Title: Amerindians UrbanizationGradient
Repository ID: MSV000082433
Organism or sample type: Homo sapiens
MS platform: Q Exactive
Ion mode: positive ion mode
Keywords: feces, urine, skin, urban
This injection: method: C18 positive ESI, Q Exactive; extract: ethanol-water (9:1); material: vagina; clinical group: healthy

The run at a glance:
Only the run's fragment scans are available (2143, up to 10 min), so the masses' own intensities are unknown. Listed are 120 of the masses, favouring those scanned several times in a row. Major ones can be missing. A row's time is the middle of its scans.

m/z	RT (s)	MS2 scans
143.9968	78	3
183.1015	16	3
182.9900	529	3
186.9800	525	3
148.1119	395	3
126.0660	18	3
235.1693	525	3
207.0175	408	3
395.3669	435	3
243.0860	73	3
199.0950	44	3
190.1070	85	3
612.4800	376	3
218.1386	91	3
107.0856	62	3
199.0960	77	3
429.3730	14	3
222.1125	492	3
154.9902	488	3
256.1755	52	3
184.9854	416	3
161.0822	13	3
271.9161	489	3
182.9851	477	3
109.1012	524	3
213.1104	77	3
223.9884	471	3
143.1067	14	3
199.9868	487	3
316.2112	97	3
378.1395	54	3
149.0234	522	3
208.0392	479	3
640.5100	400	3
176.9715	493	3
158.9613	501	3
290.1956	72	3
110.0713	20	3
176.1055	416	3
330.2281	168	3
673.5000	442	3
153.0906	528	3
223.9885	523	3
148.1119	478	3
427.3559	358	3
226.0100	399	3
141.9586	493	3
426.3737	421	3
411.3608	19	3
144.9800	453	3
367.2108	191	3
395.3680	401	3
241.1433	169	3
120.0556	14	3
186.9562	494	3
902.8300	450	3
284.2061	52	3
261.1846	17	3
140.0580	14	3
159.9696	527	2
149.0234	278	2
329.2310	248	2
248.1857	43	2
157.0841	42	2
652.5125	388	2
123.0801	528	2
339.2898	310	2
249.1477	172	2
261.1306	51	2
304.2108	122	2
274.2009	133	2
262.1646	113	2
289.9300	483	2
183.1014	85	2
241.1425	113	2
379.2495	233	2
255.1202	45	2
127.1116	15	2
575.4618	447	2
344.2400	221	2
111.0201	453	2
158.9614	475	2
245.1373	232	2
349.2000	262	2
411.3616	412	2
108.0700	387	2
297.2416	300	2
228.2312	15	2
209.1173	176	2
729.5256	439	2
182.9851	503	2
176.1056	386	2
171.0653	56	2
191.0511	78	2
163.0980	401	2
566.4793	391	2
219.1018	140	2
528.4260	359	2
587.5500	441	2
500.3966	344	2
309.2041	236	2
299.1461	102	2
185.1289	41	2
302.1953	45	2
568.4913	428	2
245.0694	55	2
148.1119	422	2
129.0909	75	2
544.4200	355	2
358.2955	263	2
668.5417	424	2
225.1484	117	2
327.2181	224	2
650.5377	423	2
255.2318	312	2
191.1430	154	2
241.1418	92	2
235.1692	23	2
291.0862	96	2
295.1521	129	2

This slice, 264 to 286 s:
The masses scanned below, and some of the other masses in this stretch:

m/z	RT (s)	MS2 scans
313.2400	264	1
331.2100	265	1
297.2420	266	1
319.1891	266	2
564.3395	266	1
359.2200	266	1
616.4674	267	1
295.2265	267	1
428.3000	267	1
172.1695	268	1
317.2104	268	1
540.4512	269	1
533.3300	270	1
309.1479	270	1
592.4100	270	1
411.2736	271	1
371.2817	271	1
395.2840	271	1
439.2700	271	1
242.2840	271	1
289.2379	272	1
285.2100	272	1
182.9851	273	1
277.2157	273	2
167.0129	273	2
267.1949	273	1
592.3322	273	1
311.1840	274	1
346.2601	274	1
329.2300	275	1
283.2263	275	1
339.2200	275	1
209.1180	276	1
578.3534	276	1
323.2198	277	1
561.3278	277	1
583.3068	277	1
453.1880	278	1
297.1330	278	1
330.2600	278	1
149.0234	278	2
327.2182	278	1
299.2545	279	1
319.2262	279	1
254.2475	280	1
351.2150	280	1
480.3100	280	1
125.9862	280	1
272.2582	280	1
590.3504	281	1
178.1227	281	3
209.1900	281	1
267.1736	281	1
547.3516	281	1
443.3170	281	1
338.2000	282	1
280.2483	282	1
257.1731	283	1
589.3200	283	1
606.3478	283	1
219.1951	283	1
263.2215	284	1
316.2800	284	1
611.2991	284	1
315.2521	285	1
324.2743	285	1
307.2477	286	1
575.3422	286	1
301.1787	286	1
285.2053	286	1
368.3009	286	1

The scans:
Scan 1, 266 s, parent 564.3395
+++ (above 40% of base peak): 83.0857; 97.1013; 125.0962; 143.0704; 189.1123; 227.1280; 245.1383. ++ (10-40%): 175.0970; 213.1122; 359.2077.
Best ion formula, uncertain: C27H50NO11+.
Fragment ions:
- m/z 359.2077 C18H31O7+
- m/z 245.1383 C12H21O5+
- m/z 227.1280 C12H19O4+
- m/z 213.1122 C11H17O4+
- m/z 189.1123 C9H17O4+
- m/z 175.0970 C8H15O4+
- m/z 143.0704 C7H11O3+
- m/z 97.1013 C7H13+
- m/z 83.0857 C6H11+

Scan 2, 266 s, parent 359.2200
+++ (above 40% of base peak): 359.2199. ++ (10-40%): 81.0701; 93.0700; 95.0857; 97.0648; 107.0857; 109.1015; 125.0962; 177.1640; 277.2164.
Best ion formula, uncertain: C20H32NaO4+. This ion alone may not settle the call. Confidence 0.87.
Fragment ions:
- m/z 359.2199 C20H32NaO4+ precursor
- m/z 277.2164 C18H29O2+ (loss of C2H3NaO2)
- m/z 177.1640 C13H21+
- m/z 109.1015 C8H13+
- m/z 107.0857 C8H11+
- m/z 97.0648 C6H9O+
- m/z 95.0857 C7H11+
- m/z 93.0700 C7H9+
- m/z 81.0701 C6H9+

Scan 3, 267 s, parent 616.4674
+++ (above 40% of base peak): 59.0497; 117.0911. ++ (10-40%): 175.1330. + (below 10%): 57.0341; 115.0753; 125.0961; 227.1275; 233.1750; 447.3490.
[M+NH4]+ of C30H62O11, probably PPG (10), CC(O)COC(C)COC(C)COC(C)COC(C)COC(C)COC(C)COC(C)COC(C)COC(C)CO. Confidence 0.81.
Fragment ions:
- m/z 233.1750 C12H25O4+
- m/z 175.1330 C9H19O3+
- m/z 117.0911 C6H13O2+
- m/z 115.0753 C6H11O2+
- m/z 59.0497 C3H7O+
- m/z 57.0341 C3H5O+
Ranked candidates for C30H62O11 [M+NH4]+:
- PPG (10), CC(O)COC(C)COC(C)COC(C)COC(C)COC(C)COC(C)COC(C)COC(C)COC(C)CO (81%)
- CC(O)COC(C)COC(C)COC(C)COC(C)COCC(C)OCC(C)OCC(C)OCC(C)OCC(C)O (6%)
- not listed (13%)

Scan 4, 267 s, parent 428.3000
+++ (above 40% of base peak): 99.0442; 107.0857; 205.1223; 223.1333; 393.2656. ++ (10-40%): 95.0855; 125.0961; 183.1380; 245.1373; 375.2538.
C23H42NO6+; most likely C23H38O6 as [M+NH4]+. No structure assigned. Confidence 0.83.
Fragment ions:
- m/z 393.2656 C23H37O5+ (loss of H2O + NH3)
- m/z 375.2538 C23H35O4+ (loss of 2 H2O + NH3)
- m/z 245.1373 C12H21O5+
- m/z 223.1333 C13H19O3+
- m/z 205.1223 C13H17O2+
- m/z 183.1380 C11H19O2+
- m/z 107.0857 C8H11+
- m/z 99.0442 C5H7O2+
- m/z 95.0855 C7H11+

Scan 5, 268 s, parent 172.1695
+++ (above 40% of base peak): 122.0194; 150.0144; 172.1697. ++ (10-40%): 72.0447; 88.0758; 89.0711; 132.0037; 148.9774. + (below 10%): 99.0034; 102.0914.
Composition C10H22NO+; not identified further. Some main peaks are unassigned, so the spectrum may be mixed.

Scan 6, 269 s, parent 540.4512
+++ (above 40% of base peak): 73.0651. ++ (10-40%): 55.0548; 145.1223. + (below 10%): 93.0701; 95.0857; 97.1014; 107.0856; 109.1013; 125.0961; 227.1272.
By mass alone: 73.0651 C4H9O+, 55.0548 C4H7+. Candidate ion formulas, none certain: C34H58N3O2+ 0.17.

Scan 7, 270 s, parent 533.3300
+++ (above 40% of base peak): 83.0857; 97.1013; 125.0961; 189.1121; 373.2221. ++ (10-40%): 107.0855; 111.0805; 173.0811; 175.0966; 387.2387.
Best ion formula, uncertain: C27H49O10+.
Fragment ions:
- m/z 387.2387 C20H35O7+
- m/z 373.2221 C19H33O7+
- m/z 189.1121 C9H17O4+
- m/z 175.0966 C8H15O4+
- m/z 173.0811 C8H13O4+
- m/z 111.0805 C7H11O+
- m/z 107.0855 C8H11+
- m/z 97.1013 C7H13+
- m/z 83.0857 C6H11+

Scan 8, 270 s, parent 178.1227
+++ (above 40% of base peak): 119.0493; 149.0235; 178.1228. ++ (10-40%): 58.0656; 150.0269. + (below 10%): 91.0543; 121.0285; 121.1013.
C11H16NO+; most likely C11H16NO as [M]+. No structure assigned.

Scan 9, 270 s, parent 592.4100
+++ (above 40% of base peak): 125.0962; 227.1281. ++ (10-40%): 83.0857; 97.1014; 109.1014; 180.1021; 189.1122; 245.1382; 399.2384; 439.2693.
By mass alone: 109.1014 C8H13+, 97.1014 C7H13+, 83.0857 C6H11+.

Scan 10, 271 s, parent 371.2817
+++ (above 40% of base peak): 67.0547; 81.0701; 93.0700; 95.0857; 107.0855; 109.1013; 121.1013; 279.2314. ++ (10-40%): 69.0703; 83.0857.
Composition C21H39O5+; not identified further. Confidence 0.99.
Fragment ions:
- m/z 279.2314 C18H31O2+ (loss of C3H8O3)
- m/z 109.1013 C8H13+
- m/z 107.0855 C8H11+
- m/z 95.0857 C7H11+
- m/z 93.0700 C7H9+
- m/z 83.0857 C6H11+
- m/z 81.0701 C6H9+
- m/z 69.0703 C5H9+
- m/z 67.0547 C5H7+

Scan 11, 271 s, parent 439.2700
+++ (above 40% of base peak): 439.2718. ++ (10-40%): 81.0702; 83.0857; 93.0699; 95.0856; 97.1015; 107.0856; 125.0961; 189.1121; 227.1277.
Best ion formula, uncertain: C24H39O7+. Confidence 0.74.
Fragment ions:
- m/z 439.2718 C24H39O7+ precursor
- m/z 227.1277 C12H19O4+
- m/z 189.1121 C9H17O4+
- m/z 107.0856 C8H11+
- m/z 97.1015 C7H13+
- m/z 95.0856 C7H11+
- m/z 93.0699 C7H9+
- m/z 83.0857 C6H11+
- m/z 81.0702 C6H9+

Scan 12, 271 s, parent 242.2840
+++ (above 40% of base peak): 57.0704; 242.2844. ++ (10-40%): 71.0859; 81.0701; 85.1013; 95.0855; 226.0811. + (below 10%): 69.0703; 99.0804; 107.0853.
Composition C16H36N+; not identified further. A better scan would help confirm this. Confidence 0.98.
Fragment ions:
- m/z 242.2844 C16H36N+ precursor
- m/z 85.1013 C6H13+
- m/z 71.0859 C5H11+
- m/z 69.0703 C5H9+
- m/z 57.0704 C4H9+

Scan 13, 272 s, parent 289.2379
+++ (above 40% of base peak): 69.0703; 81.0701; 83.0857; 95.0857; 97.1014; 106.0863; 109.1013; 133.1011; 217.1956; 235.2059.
C16H33O4+; most likely C16H32O4 as [M+H]+. No structure assigned. Confidence 0.98. Likely class: Fatty Acyls.
Fragment ions:
- m/z 235.2059 C16H27O+ (loss of 3 H2O)
- m/z 217.1956 C16H25+
- m/z 109.1013 C8H13+
- m/z 97.1014 C7H13+
- m/z 95.0857 C7H11+
- m/z 83.0857 C6H11+
- m/z 81.0701 C6H9+
- m/z 69.0703 C5H9+
Ranked candidates for C16H32O4 [M+H]+:
- 10,16-dihydroxyhexadecanoic acid, O=C(O)CCCCCCCCC(O)CCCCCCO (13%)
- 9,16-dihydroxy-palmitic acid, O=C(O)CCCCCCCC(O)CCCCCCCO (5%)
- 11,16-dihydroxyhexadecanoic acid, O=C(O)CCCCCCCCCC(O)CCCCCO (3%)
- not listed (79%)

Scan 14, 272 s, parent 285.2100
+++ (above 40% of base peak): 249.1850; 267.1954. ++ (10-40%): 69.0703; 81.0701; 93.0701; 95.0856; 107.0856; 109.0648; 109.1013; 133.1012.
By mass alone: 109.1013 C8H13+, 107.0856 C8H11+, 95.0856 C7H11+, 93.0701 C7H9+, 81.0701 C6H9+, 69.0703 C5H9+.

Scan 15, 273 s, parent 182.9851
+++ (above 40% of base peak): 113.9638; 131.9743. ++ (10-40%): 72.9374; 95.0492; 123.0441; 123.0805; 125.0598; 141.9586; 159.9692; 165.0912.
Likely iron adduct ion: FeC5H7N2O2+. A better scan would help confirm this. Confidence 0.92.

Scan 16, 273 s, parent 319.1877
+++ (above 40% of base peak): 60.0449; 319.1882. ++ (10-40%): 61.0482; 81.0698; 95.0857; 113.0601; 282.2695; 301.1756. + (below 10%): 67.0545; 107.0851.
Composition C17H28NaO4+; not identified further. A better scan would help confirm this.

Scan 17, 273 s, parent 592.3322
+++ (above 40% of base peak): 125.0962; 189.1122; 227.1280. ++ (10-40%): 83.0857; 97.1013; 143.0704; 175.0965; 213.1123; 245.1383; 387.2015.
Best ion formula, uncertain: C28H50NO12+.
Fragment ions:
- m/z 387.2015 C19H31O8+
- m/z 245.1383 C12H21O5+
- m/z 227.1280 C12H19O4+
- m/z 213.1123 C11H17O4+
- m/z 189.1122 C9H17O4+
- m/z 175.0965 C8H15O4+
- m/z 143.0704 C7H11O3+
- m/z 97.1013 C7H13+
- m/z 83.0857 C6H11+

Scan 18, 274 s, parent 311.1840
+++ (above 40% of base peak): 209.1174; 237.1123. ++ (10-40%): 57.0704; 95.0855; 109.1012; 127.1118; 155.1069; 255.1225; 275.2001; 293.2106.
C17H27O5+; most likely C17H26O5 as [M+H]+. No structure assigned. Confidence 0.87.
Fragment ions:
- m/z 255.1225 C13H19O5+ (loss of C4H8)
- m/z 237.1123 C13H17O4+ (loss of C4H10O)
- m/z 209.1174 C12H17O3+
- m/z 155.1069 C9H15O2+
- m/z 127.1118 C8H15O+
- m/z 109.1012 C8H13+
- m/z 95.0855 C7H11+
- m/z 57.0704 C4H9+

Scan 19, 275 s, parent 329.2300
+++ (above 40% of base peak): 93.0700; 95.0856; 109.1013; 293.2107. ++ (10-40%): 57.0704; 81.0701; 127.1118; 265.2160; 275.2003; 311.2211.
C18H33O5+; most likely C18H32O5 as [M+H]+. No structure assigned. Confidence 0.89.
Fragment ions:
- m/z 311.2211 C18H31O4+ (loss of H2O)
- m/z 293.2107 C18H29O3+ (loss of 2 H2O)
- m/z 275.2003 C18H27O2+ (loss of 3 H2O)
- m/z 265.2160 C17H29O2+ (loss of CH2O2 + H2O)
- m/z 127.1118 C8H15O+
- m/z 109.1013 C8H13+
- m/z 95.0856 C7H11+
- m/z 93.0700 C7H9+
- m/z 81.0701 C6H9+
- m/z 57.0704 C4H9+

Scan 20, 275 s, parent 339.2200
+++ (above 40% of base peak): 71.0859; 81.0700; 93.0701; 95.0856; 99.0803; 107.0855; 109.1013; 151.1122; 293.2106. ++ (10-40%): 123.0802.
By mass alone: 151.1122 C10H15O+, 109.1013 C8H13+, 107.0855 C8H11+, 95.0856 C7H11+, 93.0701 C7H9+, 81.0700 C6H9+, 71.0859 C5H11+.

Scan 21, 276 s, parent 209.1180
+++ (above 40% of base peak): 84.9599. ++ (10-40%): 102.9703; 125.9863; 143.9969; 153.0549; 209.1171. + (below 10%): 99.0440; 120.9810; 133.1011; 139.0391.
Composition C12H17O3+; not identified further. A better scan would help confirm this. Some main peaks are unassigned, so the spectrum may be mixed.

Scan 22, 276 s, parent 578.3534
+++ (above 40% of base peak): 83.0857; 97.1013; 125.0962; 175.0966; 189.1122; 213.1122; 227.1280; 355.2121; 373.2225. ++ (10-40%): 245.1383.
Best ion formula, uncertain: C28H52NO11+.
Fragment ions:
- m/z 373.2225 C19H33O7+
- m/z 355.2121 C19H31O6+
- m/z 245.1383 C12H21O5+
- m/z 227.1280 C12H19O4+
- m/z 213.1122 C11H17O4+
- m/z 189.1122 C9H17O4+
- m/z 175.0966 C8H15O4+
- m/z 97.1013 C7H13+
- m/z 83.0857 C6H11+

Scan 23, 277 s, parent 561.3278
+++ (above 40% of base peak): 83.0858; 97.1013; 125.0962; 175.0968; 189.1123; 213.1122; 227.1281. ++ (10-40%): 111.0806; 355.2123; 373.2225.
Best ion formula, uncertain: C28H49O11+.
Fragment ions:
- m/z 373.2225 C19H33O7+
- m/z 355.2123 C19H31O6+
- m/z 227.1281 C12H19O4+
- m/z 213.1122 C11H17O4+
- m/z 189.1123 C9H17O4+
- m/z 175.0968 C8H15O4+
- m/z 111.0806 C7H11O+
- m/z 97.1013 C7H13+
- m/z 83.0858 C6H11+

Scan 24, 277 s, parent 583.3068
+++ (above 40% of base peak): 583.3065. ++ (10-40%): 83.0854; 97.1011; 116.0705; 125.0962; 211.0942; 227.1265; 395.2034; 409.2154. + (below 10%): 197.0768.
Best ion formula, uncertain: C28H48NaO11+. Confidence 0.57.
Fragment ions:
- m/z 583.3065 C28H48NaO11+ precursor
- m/z 395.2034 C19H32NaO7+
- m/z 227.1265 C10H20NaO4+
- m/z 211.0942 C9H16NaO4+
- m/z 97.1011 C7H13+
- m/z 83.0854 C6H11+

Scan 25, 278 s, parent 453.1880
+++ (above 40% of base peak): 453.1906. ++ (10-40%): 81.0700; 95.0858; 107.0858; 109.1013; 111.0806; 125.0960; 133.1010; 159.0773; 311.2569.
By mass alone: 109.1013 C8H13+, 107.0858 C8H11+, 95.0858 C7H11+, 81.0700 C6H9+. Candidate ion formulas, none certain: C24H30NaO7+ 0.13; C21H29N2O9+ 0.10.

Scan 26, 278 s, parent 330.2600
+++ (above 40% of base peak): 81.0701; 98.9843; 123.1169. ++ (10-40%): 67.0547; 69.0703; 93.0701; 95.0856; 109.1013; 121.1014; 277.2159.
By mass alone: 123.1169 C9H15+, 109.1013 C8H13+, 95.0856 C7H11+, 93.0701 C7H9+, 81.0701 C6H9+, 69.0703 C5H9+, 67.0547 C5H7+.

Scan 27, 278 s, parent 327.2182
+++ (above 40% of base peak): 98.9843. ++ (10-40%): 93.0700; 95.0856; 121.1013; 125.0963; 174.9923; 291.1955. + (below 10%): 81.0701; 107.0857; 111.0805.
Best ion formula, uncertain: C18H31O5+. A better scan would help confirm this. Some main peaks are unassigned, so the spectrum may be mixed.

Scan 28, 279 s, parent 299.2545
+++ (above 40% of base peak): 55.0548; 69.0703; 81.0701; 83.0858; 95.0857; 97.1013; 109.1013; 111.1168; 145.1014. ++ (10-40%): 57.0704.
By mass alone: 97.1013 C7H13+, 95.0857 C7H11+, 83.0858 C6H11+, 81.0701 C6H9+, 69.0703 C5H9+, 57.0704 C4H9+, 55.0548 C4H7+.

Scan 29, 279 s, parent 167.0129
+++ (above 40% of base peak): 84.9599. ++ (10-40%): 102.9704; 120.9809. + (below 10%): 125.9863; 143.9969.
Likely calcium adduct ion: CaC5H7N2O2+. Confidence 0.89.

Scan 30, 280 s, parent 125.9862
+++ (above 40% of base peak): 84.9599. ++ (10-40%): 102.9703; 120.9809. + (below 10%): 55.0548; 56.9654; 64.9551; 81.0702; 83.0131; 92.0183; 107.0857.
Likely calcium adduct ion: CaC3H4NO2+. Confidence 0.65.

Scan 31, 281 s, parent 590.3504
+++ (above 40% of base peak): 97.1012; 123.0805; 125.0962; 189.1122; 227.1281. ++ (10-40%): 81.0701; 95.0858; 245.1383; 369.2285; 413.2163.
Best ion formula, uncertain: C29H52NO11+. Confidence 0.67.
Fragment ions:
- m/z 413.2163 C21H33O8+
- m/z 369.2285 C20H33O6+
- m/z 245.1383 C12H21O5+
- m/z 227.1281 C12H19O4+
- m/z 189.1122 C9H17O4+
- m/z 97.1012 C7H13+
- m/z 95.0858 C7H11+
- m/z 81.0701 C6H9+

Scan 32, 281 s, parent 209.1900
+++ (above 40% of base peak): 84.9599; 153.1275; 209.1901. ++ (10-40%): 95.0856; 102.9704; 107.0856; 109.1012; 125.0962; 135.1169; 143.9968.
Composition C14H25O+; not identified further. Confidence 0.97.
Fragment ions:
- m/z 209.1901 C14H25O+ precursor
- m/z 153.1275 C10H17O+ (loss of C4H8)
- m/z 109.1012 C8H13+
- m/z 107.0856 C8H11+
- m/z 95.0856 C7H11+

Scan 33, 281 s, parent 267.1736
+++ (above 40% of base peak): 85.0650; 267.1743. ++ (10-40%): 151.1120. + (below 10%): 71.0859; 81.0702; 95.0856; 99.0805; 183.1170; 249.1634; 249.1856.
Best ion formula, uncertain: C19H23O+. Confidence 0.75.
Fragment ions:
- m/z 267.1743 C19H23O+ precursor
- m/z 249.1634 C19H21+ (loss of H2O)
- m/z 183.1170 C14H15+ (loss of C5H8O)
- m/z 151.1120 C10H15O+
- m/z 99.0805 C6H11O+
- m/z 95.0856 C7H11+
- m/z 85.0650 C5H9O+
- m/z 81.0702 C6H9+
- m/z 71.0859 C5H11+

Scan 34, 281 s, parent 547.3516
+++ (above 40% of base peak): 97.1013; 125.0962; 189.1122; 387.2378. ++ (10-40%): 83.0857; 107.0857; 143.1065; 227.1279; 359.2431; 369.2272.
By mass alone: 107.0857 C8H11+, 97.1013 C7H13+, 83.0857 C6H11+. Candidate ion formulas, none certain: C27H52N2O7P+ 0.35.

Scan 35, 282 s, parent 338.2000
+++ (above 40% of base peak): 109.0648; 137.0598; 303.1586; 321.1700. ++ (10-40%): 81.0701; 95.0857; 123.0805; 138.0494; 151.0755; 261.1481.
By mass alone: 95.0857 C7H11+, 81.0701 C6H9+.

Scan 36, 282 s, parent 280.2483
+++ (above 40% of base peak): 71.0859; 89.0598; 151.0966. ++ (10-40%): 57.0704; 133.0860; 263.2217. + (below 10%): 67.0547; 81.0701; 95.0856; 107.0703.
Tentatively 2-[2-(2-octoxyethoxy)ethoxy]ethanol, CCCCCCCCOCCOCCOCCO (C14H30O4, [M+NH4]+). Confidence 0.58. Likely class: Organooxygen compounds.
Fragment ions:
- m/z 263.2217 C14H31O4+ (loss of NH3)
- m/z 151.0966 C6H15O4+
- m/z 107.0703 C4H11O3+
- m/z 95.0856 C7H11+
- m/z 81.0701 C6H9+
- m/z 71.0859 C5H11+
- m/z 67.0547 C5H7+
- m/z 57.0704 C4H9+
Ranked candidates for C14H30O4 [M+NH4]+:
- 2-[2-(2-octoxyethoxy)ethoxy]ethanol, CCCCCCCCOCCOCCOCCO (58%)
- 2-[2-[2-(2-ethylhexoxy)ethoxy]ethoxy]ethanol, CCCCC(CC)COCCOCCOCCO (4%)
- not listed (38%)

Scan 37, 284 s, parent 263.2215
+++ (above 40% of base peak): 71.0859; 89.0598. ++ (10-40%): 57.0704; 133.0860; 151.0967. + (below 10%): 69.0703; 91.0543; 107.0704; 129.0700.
Comes out with scan 36, and together they fit one molecule, C14H30O4, as [M+NH4]+ there and [M+H]+ here. [M+H]+ of C14H30O4, probably 2-[2-(2-octoxyethoxy)ethoxy]ethanol, CCCCCCCCOCCOCCOCCO. Confidence 0.71. Likely class: Organooxygen compounds.
Fragment ions:
- m/z 151.0967 C6H15O4+ (piece *OCCOCCOCCO)
- m/z 107.0704 C4H11O3+ (piece *OCCOCCO)
- m/z 71.0859 C5H11+ (piece *CCCCC)
- m/z 57.0704 C4H9+ (piece *CCCC)
Ranked candidates for C14H30O4 [M+H]+:
- 2-[2-(2-octoxyethoxy)ethoxy]ethanol, CCCCCCCCOCCOCCOCCO (71%)
- 2-[2-[2-(2-ethylhexoxy)ethoxy]ethoxy]ethanol, CCCCC(CC)COCCOCCOCCO (4%)
- not listed (25%)

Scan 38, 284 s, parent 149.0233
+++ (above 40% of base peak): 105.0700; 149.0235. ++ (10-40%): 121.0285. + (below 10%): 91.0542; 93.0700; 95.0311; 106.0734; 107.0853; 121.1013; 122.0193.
Composition C8H5O3+; not identified further.

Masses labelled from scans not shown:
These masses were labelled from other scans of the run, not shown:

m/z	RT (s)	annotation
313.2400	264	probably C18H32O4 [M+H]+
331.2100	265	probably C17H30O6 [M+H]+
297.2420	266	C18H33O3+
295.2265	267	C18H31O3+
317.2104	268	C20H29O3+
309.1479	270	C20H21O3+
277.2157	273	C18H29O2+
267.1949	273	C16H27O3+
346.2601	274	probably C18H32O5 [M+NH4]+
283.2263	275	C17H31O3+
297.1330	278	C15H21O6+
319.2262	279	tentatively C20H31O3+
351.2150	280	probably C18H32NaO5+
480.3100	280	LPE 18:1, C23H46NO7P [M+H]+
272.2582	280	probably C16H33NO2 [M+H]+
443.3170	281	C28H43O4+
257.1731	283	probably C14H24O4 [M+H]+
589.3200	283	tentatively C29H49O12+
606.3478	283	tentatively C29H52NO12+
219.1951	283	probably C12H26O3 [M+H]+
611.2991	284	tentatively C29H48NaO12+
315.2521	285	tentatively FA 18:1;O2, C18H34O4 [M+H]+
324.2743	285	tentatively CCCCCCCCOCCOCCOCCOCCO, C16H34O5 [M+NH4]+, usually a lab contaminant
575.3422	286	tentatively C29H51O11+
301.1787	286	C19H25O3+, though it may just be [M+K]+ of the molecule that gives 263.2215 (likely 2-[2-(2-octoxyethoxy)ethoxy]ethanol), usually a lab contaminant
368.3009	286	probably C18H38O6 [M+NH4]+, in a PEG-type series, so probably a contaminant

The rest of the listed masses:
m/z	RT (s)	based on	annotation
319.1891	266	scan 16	probably C17H28NaO4+
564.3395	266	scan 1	tentatively C27H50NO11+
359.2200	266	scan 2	tentatively C20H32NaO4+
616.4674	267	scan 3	likely PPG (10), C30H62O11 [M+NH4]+, usually a lab contaminant
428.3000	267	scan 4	probably C23H38O6 [M+NH4]+
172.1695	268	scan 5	probably C10H22NO+ (the spectrum may be mixed)
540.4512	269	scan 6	unknown
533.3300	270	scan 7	tentatively C27H49O10+
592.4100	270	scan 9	unknown
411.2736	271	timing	probably [M+H]+ of the molecule that gives 428.3000 (C23H38O6)
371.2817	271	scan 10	C21H39O5+
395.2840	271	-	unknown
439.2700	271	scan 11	tentatively C24H39O7+
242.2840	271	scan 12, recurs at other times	probably C16H36N+ (perhaps background, or a peak's tail)
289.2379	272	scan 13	probably C16H32O4 [M+H]+
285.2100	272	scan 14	unknown
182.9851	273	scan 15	probably an iron adduct ion
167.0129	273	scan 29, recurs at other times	probably a calcium adduct ion (perhaps background, or a peak's tail)
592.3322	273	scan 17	tentatively C28H50NO12+
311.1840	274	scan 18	probably C17H26O5 [M+H]+
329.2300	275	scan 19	probably C18H32O5 [M+H]+
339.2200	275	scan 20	unknown
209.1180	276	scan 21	probably C12H17O3+ (the spectrum may be mixed)
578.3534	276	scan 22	tentatively C28H52NO11+
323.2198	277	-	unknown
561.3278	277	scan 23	tentatively C28H49O11+
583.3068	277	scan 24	tentatively C28H48NaO11+
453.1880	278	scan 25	unknown
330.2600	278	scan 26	unknown
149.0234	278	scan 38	probably C8H5O3+
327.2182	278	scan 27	tentatively C18H31O5+ (the spectrum may be mixed)
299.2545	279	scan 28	unknown
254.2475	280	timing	probably [M+H-H2O]+ of the molecule that gives 272.2582 (C16H33NO2)
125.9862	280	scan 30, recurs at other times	probably a calcium adduct ion (perhaps background, or a peak's tail)
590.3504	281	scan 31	tentatively C29H52NO11+
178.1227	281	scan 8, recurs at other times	probably C11H16NO [M]+ (perhaps background, or a peak's tail)
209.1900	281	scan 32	C14H25O+
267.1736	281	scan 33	tentatively C19H23O+
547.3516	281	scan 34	unknown
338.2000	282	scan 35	unknown
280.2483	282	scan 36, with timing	probably [M+NH4]+ of the molecule that gives 263.2215 (likely 2-[2-(2-octoxyethoxy)ethoxy]ethanol), usually a lab contaminant
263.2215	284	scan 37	likely 2-[2-(2-octoxyethoxy)ethoxy]ethanol, C14H30O4 [M+H]+, usually a lab contaminant
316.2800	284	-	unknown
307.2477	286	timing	probably [M+H]+ of the molecule that gives 324.2743 (tentatively CCCCCCCCOCCOCCOCCOCCO), usually a lab contaminant
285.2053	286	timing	probably [M+Na]+ of the molecule that gives 263.2215 (likely 2-[2-(2-octoxyethoxy)ethoxy]ethanol), usually a lab contaminant

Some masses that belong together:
- At 267 s, 2 masses probably come from one molecule, C23H38O6: 428.3000 [M+NH4]+ and 411.2736 [M+H]+.
- At 280 s, 2 masses probably come from one molecule, C16H33NO2: 272.2582 [M+H]+ and 254.2475 [M+H-H2O]+.
- At 284 s, 3 masses probably come from one molecule, likely 2-[2-(2-octoxyethoxy)ethoxy]ethanol (C14H30O4), usually a lab contaminant: 263.2215 [M+H]+, 285.2053 [M+Na]+ and 280.2483 [M+NH4]+.
- At 285 s, 2 masses probably come from one molecule, tentatively CCCCCCCCOCCOCCOCCOCCO (C16H34O5), usually a lab contaminant: 324.2743 [M+NH4]+ and 307.2477 [M+H]+.